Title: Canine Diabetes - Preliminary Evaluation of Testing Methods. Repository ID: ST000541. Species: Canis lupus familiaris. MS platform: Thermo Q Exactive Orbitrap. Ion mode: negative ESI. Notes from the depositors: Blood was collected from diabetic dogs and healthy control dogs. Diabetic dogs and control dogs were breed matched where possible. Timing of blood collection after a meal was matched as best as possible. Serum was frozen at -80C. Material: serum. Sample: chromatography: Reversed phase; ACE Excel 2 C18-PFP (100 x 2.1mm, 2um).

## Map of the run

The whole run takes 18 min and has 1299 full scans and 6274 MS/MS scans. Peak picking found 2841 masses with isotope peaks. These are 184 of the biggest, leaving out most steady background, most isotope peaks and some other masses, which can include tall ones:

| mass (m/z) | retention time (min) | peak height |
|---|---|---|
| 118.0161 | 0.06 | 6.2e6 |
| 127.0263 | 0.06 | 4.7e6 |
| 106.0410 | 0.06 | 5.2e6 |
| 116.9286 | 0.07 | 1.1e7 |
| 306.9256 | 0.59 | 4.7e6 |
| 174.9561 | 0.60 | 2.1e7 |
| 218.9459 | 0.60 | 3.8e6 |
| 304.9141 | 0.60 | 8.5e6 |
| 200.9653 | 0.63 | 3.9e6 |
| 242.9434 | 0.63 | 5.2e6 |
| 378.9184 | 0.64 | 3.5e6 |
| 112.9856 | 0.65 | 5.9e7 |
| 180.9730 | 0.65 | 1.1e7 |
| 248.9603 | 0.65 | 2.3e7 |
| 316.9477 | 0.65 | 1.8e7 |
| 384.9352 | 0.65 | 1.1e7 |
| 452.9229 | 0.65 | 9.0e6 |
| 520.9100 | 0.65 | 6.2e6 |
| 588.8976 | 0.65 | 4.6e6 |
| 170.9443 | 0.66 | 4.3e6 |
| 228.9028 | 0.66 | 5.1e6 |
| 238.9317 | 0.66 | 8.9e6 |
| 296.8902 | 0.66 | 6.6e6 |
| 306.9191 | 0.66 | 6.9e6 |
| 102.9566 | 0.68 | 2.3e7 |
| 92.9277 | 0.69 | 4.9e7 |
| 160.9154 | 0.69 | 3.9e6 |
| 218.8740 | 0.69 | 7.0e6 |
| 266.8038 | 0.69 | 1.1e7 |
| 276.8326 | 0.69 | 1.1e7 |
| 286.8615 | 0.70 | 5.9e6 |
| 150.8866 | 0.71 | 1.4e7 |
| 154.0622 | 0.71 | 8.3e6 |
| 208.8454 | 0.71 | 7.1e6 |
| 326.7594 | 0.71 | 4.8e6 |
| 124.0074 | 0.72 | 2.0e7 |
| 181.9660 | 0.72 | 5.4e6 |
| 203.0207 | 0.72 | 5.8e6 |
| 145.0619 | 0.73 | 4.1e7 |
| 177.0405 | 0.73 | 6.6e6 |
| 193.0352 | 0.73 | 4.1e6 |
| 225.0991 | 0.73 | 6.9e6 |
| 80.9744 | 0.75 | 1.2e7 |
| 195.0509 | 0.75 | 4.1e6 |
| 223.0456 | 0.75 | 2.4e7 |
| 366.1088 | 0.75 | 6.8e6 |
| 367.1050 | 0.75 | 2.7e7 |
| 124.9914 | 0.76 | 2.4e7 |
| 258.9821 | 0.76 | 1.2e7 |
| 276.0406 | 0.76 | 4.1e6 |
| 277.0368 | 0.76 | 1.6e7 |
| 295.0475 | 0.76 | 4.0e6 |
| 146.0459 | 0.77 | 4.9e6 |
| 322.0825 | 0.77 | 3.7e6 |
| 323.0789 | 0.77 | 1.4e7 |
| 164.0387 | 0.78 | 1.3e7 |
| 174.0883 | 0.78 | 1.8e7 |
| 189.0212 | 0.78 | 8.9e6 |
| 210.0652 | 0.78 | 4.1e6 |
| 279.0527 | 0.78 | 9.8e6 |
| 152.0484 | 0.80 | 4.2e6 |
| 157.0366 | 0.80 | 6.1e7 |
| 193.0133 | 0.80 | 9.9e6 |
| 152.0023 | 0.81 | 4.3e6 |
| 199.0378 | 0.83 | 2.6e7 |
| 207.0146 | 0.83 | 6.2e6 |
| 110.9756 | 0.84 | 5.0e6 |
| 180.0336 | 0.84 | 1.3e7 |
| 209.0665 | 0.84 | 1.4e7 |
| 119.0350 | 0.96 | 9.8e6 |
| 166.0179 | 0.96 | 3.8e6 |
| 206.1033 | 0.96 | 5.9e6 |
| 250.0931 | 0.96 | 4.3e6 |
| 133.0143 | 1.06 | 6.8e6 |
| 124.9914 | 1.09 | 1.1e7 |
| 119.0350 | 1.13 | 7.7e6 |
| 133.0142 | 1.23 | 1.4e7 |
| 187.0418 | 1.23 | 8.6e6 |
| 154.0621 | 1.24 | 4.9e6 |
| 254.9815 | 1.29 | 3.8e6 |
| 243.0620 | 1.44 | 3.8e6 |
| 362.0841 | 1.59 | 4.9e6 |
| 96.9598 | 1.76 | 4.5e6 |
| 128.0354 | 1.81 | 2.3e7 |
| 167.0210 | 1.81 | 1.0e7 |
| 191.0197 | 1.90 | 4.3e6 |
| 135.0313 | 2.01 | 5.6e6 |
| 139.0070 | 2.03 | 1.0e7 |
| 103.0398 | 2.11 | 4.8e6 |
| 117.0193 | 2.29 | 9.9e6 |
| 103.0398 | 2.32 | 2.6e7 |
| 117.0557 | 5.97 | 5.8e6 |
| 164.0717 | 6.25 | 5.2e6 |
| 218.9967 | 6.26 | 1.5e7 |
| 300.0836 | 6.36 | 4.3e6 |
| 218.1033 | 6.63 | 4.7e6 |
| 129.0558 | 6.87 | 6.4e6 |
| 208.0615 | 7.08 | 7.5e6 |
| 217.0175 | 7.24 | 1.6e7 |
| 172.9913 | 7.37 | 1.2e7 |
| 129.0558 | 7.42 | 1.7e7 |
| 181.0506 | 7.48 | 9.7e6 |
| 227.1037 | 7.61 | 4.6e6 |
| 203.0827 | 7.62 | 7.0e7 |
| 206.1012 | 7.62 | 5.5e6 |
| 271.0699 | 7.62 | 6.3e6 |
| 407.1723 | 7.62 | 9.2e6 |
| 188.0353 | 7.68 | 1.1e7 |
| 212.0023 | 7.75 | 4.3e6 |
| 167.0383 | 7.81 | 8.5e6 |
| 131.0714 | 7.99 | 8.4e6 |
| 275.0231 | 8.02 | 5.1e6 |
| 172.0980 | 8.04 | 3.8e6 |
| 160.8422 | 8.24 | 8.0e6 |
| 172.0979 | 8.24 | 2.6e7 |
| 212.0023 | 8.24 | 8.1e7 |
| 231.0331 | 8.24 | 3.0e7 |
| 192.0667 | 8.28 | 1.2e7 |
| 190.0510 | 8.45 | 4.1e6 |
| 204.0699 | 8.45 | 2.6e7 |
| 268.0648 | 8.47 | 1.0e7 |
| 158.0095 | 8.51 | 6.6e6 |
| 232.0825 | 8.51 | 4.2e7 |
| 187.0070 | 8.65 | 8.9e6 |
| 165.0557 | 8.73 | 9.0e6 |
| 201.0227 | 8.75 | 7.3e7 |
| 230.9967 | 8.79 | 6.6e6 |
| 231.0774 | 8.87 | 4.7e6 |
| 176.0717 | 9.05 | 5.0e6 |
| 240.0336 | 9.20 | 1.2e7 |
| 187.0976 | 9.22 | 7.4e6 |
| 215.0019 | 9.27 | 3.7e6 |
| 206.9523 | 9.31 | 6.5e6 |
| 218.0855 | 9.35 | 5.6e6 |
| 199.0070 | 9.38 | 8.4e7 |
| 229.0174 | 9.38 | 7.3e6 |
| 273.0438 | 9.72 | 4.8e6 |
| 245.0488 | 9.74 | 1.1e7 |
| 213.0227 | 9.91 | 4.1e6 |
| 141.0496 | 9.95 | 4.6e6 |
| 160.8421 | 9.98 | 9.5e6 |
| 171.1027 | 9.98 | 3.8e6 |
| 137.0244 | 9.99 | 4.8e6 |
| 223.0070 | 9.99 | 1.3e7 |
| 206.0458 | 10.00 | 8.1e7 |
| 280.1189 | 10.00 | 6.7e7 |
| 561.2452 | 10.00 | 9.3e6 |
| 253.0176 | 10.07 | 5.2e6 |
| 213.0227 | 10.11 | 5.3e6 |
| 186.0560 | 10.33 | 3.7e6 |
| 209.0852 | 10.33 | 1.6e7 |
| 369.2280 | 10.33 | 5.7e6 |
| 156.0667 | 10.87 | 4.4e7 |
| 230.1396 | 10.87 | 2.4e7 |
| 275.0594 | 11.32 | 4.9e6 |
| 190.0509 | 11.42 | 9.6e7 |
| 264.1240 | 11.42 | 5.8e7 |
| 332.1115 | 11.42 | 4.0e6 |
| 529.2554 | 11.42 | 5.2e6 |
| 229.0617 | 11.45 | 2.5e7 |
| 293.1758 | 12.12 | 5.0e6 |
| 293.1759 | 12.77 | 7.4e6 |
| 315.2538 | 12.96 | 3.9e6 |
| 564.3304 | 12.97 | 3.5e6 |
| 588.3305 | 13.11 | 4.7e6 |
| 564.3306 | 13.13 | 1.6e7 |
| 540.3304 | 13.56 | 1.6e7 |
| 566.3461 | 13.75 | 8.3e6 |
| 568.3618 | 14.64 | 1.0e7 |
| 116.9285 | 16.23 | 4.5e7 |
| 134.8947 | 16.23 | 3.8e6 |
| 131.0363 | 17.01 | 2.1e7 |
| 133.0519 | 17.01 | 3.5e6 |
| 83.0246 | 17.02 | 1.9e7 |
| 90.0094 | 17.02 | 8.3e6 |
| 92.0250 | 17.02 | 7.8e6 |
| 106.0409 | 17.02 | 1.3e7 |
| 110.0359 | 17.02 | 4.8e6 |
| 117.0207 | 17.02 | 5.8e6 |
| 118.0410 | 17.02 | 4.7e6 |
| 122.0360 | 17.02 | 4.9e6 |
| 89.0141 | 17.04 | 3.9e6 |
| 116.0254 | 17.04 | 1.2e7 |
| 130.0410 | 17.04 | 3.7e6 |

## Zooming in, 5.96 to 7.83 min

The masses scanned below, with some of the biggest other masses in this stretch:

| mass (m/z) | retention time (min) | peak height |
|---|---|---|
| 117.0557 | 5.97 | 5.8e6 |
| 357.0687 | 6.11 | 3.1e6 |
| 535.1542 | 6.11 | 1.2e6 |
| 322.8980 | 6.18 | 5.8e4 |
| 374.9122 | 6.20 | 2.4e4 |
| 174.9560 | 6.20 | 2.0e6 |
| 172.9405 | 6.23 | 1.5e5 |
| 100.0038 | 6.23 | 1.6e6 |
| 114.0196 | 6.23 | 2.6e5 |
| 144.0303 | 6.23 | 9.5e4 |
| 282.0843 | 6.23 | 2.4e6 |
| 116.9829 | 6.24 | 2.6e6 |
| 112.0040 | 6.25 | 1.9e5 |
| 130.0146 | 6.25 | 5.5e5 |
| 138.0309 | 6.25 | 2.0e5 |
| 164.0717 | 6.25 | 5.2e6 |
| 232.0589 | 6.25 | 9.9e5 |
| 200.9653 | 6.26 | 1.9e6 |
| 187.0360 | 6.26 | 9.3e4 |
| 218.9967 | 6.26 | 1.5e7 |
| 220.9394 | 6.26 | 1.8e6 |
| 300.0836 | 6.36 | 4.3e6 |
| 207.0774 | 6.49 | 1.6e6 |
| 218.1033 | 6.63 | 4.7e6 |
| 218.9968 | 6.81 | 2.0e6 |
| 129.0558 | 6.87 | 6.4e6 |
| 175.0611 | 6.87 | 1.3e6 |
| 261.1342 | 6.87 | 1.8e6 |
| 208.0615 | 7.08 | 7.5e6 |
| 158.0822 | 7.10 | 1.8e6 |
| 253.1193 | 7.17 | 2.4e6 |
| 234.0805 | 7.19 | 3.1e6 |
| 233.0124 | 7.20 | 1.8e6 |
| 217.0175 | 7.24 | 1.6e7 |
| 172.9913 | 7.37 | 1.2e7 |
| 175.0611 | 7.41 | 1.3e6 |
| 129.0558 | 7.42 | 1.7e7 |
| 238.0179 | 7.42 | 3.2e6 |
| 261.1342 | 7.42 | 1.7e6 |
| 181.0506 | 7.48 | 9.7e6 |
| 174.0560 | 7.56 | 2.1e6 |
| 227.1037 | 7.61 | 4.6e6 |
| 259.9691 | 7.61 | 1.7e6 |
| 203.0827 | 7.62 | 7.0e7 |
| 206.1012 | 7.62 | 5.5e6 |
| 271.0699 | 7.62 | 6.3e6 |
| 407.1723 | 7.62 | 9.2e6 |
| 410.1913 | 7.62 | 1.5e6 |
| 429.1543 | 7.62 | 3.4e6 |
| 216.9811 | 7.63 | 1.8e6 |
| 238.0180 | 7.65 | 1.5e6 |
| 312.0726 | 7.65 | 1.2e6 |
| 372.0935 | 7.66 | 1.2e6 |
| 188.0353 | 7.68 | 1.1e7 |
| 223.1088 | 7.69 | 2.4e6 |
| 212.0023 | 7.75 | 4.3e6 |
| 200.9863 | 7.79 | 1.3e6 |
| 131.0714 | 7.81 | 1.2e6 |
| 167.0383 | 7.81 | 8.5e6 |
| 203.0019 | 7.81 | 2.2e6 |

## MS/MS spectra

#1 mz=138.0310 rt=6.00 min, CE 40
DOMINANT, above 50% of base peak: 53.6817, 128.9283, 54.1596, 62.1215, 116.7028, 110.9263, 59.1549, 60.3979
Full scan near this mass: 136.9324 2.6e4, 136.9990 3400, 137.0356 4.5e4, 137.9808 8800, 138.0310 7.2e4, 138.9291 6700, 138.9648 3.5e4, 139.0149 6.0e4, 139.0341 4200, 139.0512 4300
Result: The ion is C5H4N3O2-. This scan alone may not settle the call. Some main peaks are unassigned, so the spectrum may be mixed.

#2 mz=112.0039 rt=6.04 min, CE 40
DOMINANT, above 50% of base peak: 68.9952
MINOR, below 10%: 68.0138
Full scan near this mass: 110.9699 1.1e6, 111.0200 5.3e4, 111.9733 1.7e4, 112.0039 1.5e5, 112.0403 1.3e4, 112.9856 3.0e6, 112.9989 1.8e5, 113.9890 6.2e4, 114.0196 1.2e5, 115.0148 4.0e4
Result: C4H2NO3-; most likely C4H3NO3 as [M-H]-. No structure assigned. Some main peaks are unassigned, so the spectrum may be mixed.

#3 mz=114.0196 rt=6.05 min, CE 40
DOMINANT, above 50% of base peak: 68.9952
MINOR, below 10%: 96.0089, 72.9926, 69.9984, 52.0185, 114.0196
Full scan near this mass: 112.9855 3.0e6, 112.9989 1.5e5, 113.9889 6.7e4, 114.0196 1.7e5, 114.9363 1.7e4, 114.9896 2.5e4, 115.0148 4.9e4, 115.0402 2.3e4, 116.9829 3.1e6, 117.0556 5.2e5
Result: C4H4NO3-; most likely C4H5NO3 as [M-H]-. No structure assigned. Some main peaks are unassigned, so the spectrum may be mixed.

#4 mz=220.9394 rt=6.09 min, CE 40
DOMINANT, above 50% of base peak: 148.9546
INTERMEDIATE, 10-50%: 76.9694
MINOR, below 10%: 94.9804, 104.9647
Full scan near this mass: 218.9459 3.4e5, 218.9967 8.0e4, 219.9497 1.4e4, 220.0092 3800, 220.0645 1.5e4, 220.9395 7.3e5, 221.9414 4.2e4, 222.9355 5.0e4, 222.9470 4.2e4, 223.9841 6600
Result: Reads as inorganic or metal-containing ion.

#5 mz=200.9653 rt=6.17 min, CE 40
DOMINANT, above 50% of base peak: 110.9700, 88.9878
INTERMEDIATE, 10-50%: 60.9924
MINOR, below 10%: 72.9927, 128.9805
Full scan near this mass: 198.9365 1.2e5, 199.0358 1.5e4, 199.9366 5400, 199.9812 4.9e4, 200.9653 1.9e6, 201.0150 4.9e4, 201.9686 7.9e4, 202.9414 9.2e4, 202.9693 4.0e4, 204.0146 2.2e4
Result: Reads as inorganic or metal-containing ion.

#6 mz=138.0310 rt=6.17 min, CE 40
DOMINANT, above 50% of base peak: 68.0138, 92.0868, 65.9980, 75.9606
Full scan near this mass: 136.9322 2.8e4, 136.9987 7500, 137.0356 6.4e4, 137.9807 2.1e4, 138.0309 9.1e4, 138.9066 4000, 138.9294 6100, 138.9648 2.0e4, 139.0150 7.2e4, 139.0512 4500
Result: The ion is C5H4N3O2-.
Peak assignments:
- m/z 68.0138 C3H2NO-
- m/z 65.9980 C3NO-

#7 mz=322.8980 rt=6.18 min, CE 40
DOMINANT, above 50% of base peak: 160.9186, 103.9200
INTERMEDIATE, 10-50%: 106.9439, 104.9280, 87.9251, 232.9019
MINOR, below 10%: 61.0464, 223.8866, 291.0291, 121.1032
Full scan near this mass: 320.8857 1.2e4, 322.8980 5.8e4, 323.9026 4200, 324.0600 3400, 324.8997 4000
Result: Reads as inorganic or metal-containing ion.

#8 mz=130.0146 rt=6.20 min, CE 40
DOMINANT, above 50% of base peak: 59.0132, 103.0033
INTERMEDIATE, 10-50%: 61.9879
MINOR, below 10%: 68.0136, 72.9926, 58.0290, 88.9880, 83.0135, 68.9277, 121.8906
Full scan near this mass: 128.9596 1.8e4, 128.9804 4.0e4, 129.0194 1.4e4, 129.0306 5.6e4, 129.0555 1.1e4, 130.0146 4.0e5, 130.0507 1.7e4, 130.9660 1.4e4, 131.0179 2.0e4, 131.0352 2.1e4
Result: The ion is C4H4NO4-.
Peak assignments:
- m/z 103.0033 C3H3O4-
- m/z 59.0132 C2H3O2-

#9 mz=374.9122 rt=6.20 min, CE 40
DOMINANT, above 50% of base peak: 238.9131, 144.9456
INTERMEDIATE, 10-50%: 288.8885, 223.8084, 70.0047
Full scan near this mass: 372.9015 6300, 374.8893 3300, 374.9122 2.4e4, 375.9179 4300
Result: Reads as inorganic or metal-containing ion.

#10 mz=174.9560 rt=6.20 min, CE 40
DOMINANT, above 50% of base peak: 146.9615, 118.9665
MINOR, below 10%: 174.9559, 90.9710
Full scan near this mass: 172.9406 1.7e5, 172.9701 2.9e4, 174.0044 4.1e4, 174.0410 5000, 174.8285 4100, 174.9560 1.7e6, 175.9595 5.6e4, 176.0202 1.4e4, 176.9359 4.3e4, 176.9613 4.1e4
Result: Likely calcium adduct ion: CaC3H3O6-.

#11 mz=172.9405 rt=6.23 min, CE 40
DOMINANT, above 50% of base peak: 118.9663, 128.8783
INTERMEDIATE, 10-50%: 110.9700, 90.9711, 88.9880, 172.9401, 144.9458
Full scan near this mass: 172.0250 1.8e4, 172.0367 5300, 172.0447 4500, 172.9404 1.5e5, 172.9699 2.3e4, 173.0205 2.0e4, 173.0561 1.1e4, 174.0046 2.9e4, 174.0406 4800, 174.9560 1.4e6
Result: Reads as inorganic or metal-containing ion.

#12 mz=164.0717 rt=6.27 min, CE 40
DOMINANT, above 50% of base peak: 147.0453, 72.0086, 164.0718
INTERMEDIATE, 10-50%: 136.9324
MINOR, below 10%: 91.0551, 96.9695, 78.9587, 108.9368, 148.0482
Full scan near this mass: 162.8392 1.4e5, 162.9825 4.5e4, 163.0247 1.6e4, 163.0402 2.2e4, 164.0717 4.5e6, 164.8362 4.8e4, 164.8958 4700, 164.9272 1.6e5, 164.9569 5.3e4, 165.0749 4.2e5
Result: [M-H]-, C9H11NO2, NC(Cc1ccccc1)C(=O)O, Phenylalanine [level 2]. Compound class: Organic acids and derivatives > Carboxylic acids and derivatives.
Peak assignments:
- m/z 164.0718 C9H10NO2- precursor
- m/z 147.0453 C9H7O2-
- m/z 91.0551 C7H7-
- m/z 72.0086 C2H2NO2-

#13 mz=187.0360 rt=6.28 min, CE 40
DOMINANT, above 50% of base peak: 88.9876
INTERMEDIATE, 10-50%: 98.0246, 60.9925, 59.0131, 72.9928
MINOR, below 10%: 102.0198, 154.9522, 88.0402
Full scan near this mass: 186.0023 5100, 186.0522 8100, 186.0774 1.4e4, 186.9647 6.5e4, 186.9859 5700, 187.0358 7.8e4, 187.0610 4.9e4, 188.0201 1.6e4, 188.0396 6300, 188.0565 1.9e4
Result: The ion is C6H7N2O5-.
Peak assignments:
- m/z 102.0198 C3H4NO3-
- m/z 98.0246 C4H4NO2-
- m/z 88.9876 C2HO4-
- m/z 88.0402 C3H6NO2-
- m/z 72.9928 C2HO3-
- m/z 60.9925 CHO3-
- m/z 59.0131 C2H3O2-

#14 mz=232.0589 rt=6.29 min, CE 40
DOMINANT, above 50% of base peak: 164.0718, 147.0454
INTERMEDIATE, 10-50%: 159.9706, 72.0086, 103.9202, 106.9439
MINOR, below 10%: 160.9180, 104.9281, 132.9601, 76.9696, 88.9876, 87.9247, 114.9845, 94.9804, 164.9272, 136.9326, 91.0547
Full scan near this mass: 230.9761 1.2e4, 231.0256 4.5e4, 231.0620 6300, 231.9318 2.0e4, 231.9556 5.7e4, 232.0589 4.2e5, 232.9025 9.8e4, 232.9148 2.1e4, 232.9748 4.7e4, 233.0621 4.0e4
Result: Comes out with scan 12, and the two masses fit one molecule, C9H11NO2, as [M-H]- there and [M-H+HCOONa]- here. C9H11NO2, seen as [M-H+HCOONa]-; assigned to Phenylalanine, NC(Cc1ccccc1)C(=O)O. Class: Carboxylic acids and derivatives. Another ion of the same compound would help confirm this.
Peak assignments:
- m/z 164.0718 C9H10NO2-
- m/z 147.0454 C9H7O2-
- m/z 72.0086 C2H2NO2-

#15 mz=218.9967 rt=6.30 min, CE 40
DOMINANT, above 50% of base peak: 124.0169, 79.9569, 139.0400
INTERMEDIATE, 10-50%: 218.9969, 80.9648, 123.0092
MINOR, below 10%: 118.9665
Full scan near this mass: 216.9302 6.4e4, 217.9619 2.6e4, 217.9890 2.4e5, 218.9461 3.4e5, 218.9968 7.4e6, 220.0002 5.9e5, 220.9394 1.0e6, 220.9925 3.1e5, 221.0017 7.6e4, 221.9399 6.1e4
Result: The ion is C7H7O6S-. Class: Organic sulfuric acids and derivatives.
Peak assignments:
- m/z 218.9969 C7H7O6S- precursor
- m/z 139.0400 C7H7O3-
- m/z 124.0169 C6H4O3-•
- m/z 80.9648 HO3S-

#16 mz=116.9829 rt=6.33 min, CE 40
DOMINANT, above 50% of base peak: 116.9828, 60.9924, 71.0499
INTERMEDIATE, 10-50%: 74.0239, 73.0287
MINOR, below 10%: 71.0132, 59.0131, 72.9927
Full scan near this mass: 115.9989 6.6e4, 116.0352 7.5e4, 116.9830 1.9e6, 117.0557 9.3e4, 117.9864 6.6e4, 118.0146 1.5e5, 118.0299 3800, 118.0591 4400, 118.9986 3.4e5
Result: C3HO5-; most likely C3H2O5 as [M-H]-. No structure assigned.

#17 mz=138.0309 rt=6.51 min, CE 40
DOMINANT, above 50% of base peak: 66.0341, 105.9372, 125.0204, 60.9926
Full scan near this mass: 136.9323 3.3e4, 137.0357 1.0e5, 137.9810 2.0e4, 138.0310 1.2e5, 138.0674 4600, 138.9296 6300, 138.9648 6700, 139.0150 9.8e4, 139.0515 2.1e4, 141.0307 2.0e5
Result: The ion is C5H4N3O2-. This scan alone may not settle the call. Some main peaks are unassigned, so the spectrum may be mixed.

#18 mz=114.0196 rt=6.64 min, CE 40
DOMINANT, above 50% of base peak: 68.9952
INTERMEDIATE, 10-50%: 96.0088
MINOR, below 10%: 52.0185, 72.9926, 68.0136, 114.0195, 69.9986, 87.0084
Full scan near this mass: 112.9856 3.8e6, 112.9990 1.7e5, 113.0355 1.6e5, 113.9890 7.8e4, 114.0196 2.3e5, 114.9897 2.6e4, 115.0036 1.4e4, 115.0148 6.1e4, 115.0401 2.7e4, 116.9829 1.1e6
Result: C4H4NO3-; most likely C4H5NO3 as [M-H]-. No structure assigned. Some main peaks are unassigned, so the spectrum may be mixed.

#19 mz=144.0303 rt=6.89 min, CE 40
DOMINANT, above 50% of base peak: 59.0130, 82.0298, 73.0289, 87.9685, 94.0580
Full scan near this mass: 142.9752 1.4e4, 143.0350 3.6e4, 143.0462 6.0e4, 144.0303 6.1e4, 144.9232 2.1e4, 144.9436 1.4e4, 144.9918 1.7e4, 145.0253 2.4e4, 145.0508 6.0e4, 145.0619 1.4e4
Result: The ion is C5H6NO4-.
Peak assignments:
- m/z 82.0298 C4H4NO-
- m/z 73.0289 C3H5O2-
- m/z 59.0130 C2H3O2-

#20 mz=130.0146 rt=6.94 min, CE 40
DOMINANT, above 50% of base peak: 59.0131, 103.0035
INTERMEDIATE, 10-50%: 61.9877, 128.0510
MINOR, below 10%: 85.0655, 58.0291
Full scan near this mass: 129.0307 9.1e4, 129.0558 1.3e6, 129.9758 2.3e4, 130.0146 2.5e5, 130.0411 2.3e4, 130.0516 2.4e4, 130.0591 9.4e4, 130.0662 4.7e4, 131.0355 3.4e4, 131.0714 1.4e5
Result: The ion is C4H4NO4-.
Peak assignments:
- m/z 103.0035 C3H3O4-
- m/z 59.0131 C2H3O2-
- m/z 58.0291 C2H4NO-

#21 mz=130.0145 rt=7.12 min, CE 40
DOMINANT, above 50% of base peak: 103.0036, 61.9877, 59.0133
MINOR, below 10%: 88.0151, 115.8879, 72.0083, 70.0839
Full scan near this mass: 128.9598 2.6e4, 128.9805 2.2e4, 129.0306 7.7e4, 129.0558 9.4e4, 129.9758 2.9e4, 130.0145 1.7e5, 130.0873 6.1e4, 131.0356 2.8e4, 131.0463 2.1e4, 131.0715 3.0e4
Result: The ion is C4H4NO4-.
Peak assignments:
- m/z 103.0036 C3H3O4-
- m/z 72.0083 C2H2NO2-
- m/z 59.0133 C2H3O2-

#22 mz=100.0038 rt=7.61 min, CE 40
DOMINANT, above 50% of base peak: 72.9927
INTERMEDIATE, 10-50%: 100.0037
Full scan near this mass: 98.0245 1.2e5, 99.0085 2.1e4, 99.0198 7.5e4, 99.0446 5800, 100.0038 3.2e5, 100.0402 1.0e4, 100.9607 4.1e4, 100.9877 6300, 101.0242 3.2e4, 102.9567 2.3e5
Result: C3H2NO3-; most likely C3H3NO3 as [M-H]-. No structure assigned. This scan alone may not settle the call.
Structure candidates for C3H3NO3 [M-H]-, most likely first:
- 4-hydroxy-2H-1,2-oxazol-5-one, O=c1o[nH]cc1O, p=0.08
- 2-cyano-2-hydroxyacetic acid, N#CC(O)C(=O)O (in silico), p=0.05
- 1,3-oxazole-4,5-diol, Oc1ncoc1O, p=0.03
- something else, p=0.84
Peak assignments:
- m/z 100.0037 C3H2NO3- precursor
- m/z 72.9927 C2HO3-

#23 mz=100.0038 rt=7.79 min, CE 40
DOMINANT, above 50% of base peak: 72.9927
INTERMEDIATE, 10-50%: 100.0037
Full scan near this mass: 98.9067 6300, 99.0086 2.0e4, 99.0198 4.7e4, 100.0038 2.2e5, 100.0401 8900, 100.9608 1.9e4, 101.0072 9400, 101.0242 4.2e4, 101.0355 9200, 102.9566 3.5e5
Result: C3H2NO3-; most likely C3H3NO3 as [M-H]-. No structure assigned. This scan alone may not settle the call.
Structure candidates for C3H3NO3 [M-H]-, most likely first:
- 2-cyano-2-hydroxyacetic acid, N#CC(O)C(=O)O (in silico), p=0.11
- 4-hydroxy-2H-1,2-oxazol-5-one, O=c1o[nH]cc1O, p=0.03
- something else, p=0.86
Peak assignments:
- m/z 100.0037 C3H2NO3- precursor
- m/z 72.9927 C2HO3-

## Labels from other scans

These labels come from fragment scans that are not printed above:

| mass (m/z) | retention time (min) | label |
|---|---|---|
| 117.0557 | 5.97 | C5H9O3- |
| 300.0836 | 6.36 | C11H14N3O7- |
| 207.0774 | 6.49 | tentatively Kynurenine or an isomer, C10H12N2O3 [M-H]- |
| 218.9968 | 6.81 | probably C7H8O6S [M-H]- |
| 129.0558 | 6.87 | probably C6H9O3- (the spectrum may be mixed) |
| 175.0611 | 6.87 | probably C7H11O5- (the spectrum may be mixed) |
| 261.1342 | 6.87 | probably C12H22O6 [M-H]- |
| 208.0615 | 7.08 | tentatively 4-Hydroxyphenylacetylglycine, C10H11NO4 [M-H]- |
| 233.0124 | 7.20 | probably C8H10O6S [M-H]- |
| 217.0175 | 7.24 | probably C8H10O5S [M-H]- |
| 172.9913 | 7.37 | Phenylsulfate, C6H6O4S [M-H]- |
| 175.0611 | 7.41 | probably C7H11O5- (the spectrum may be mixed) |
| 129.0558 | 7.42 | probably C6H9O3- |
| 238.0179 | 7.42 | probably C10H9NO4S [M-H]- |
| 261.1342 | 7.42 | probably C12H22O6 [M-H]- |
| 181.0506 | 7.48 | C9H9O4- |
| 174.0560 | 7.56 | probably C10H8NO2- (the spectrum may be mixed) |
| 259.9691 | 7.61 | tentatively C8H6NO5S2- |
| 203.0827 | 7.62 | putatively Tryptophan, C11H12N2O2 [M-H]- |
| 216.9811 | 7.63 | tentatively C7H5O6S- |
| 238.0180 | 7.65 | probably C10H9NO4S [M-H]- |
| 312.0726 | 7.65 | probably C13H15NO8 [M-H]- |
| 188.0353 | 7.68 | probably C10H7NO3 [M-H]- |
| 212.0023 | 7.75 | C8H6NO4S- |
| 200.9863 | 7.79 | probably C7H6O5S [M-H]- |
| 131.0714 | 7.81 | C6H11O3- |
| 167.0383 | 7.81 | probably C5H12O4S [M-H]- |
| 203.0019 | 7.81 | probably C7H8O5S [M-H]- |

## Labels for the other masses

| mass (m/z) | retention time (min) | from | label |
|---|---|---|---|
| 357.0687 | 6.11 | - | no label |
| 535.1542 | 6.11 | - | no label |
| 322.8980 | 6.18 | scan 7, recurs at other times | probably an inorganic or metal-containing ion (perhaps background, or a peak's tail) |
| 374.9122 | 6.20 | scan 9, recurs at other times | probably an inorganic or metal-containing ion (perhaps background, or a peak's tail) |
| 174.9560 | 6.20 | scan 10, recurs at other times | probably a calcium adduct ion (perhaps background, or a peak's tail) |
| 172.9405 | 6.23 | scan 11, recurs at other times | probably an inorganic or metal-containing ion (perhaps background, or a peak's tail) |
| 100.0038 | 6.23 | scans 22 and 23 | probably C3H3NO3 [M-H]- |
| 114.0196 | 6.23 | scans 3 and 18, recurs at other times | probably C4H5NO3 [M-H]- (the spectrum may be mixed) (perhaps background, or a peak's tail) |
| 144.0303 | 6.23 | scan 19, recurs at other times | C5H6NO4- (perhaps background, or a peak's tail) |
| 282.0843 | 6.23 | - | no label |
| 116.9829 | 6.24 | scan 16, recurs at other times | probably C3H2O5 [M-H]- (perhaps background, or a peak's tail) |
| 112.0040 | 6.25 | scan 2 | probably C4H3NO3 [M-H]- (the spectrum may be mixed) |
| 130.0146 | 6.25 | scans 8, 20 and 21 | C4H4NO4- |
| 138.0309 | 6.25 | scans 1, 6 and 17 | probably C5H4N3O2- (the spectrum may be mixed) |
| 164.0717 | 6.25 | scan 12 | putatively Phenylalanine, C9H11NO2 [M-H]- |
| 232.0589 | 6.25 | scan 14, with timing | probably [M-H+HCOONa]- of the molecule that gives 164.0717 (putatively Phenylalanine) |
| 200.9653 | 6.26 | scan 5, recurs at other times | probably an inorganic or metal-containing ion (perhaps background, or a peak's tail) |
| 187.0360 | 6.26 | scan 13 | C6H7N2O5- |
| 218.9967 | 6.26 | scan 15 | C7H7O6S- |
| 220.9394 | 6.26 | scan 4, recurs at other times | probably an inorganic or metal-containing ion (perhaps background, or a peak's tail) |
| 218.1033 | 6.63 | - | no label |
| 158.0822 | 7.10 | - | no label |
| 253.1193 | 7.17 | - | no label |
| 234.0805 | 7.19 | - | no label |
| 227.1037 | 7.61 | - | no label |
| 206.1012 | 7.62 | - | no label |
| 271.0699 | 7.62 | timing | probably [M-H+HCOONa]- of the molecule that gives 203.0827 (putatively Tryptophan) |
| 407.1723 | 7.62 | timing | probably [2M-H]- of the molecule that gives 203.0827 (putatively Tryptophan) |
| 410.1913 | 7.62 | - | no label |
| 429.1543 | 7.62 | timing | probably [2M+Na-2H]- of the molecule that gives 203.0827 (putatively Tryptophan) |
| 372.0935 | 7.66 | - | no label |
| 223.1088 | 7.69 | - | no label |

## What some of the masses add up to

- At 6.25 min, 2 masses probably come from one molecule, putatively Phenylalanine (C9H11NO2): 164.0717 [M-H]- and 232.0589 [M-H+HCOONa]-.
- At 7.62 min, 4 masses probably come from one molecule, putatively Tryptophan (C11H12N2O2): 203.0827 [M-H]-, 271.0699 [M-H+HCOONa]-, 407.1723 [2M-H]- and 429.1543 [2M+Na-2H]-.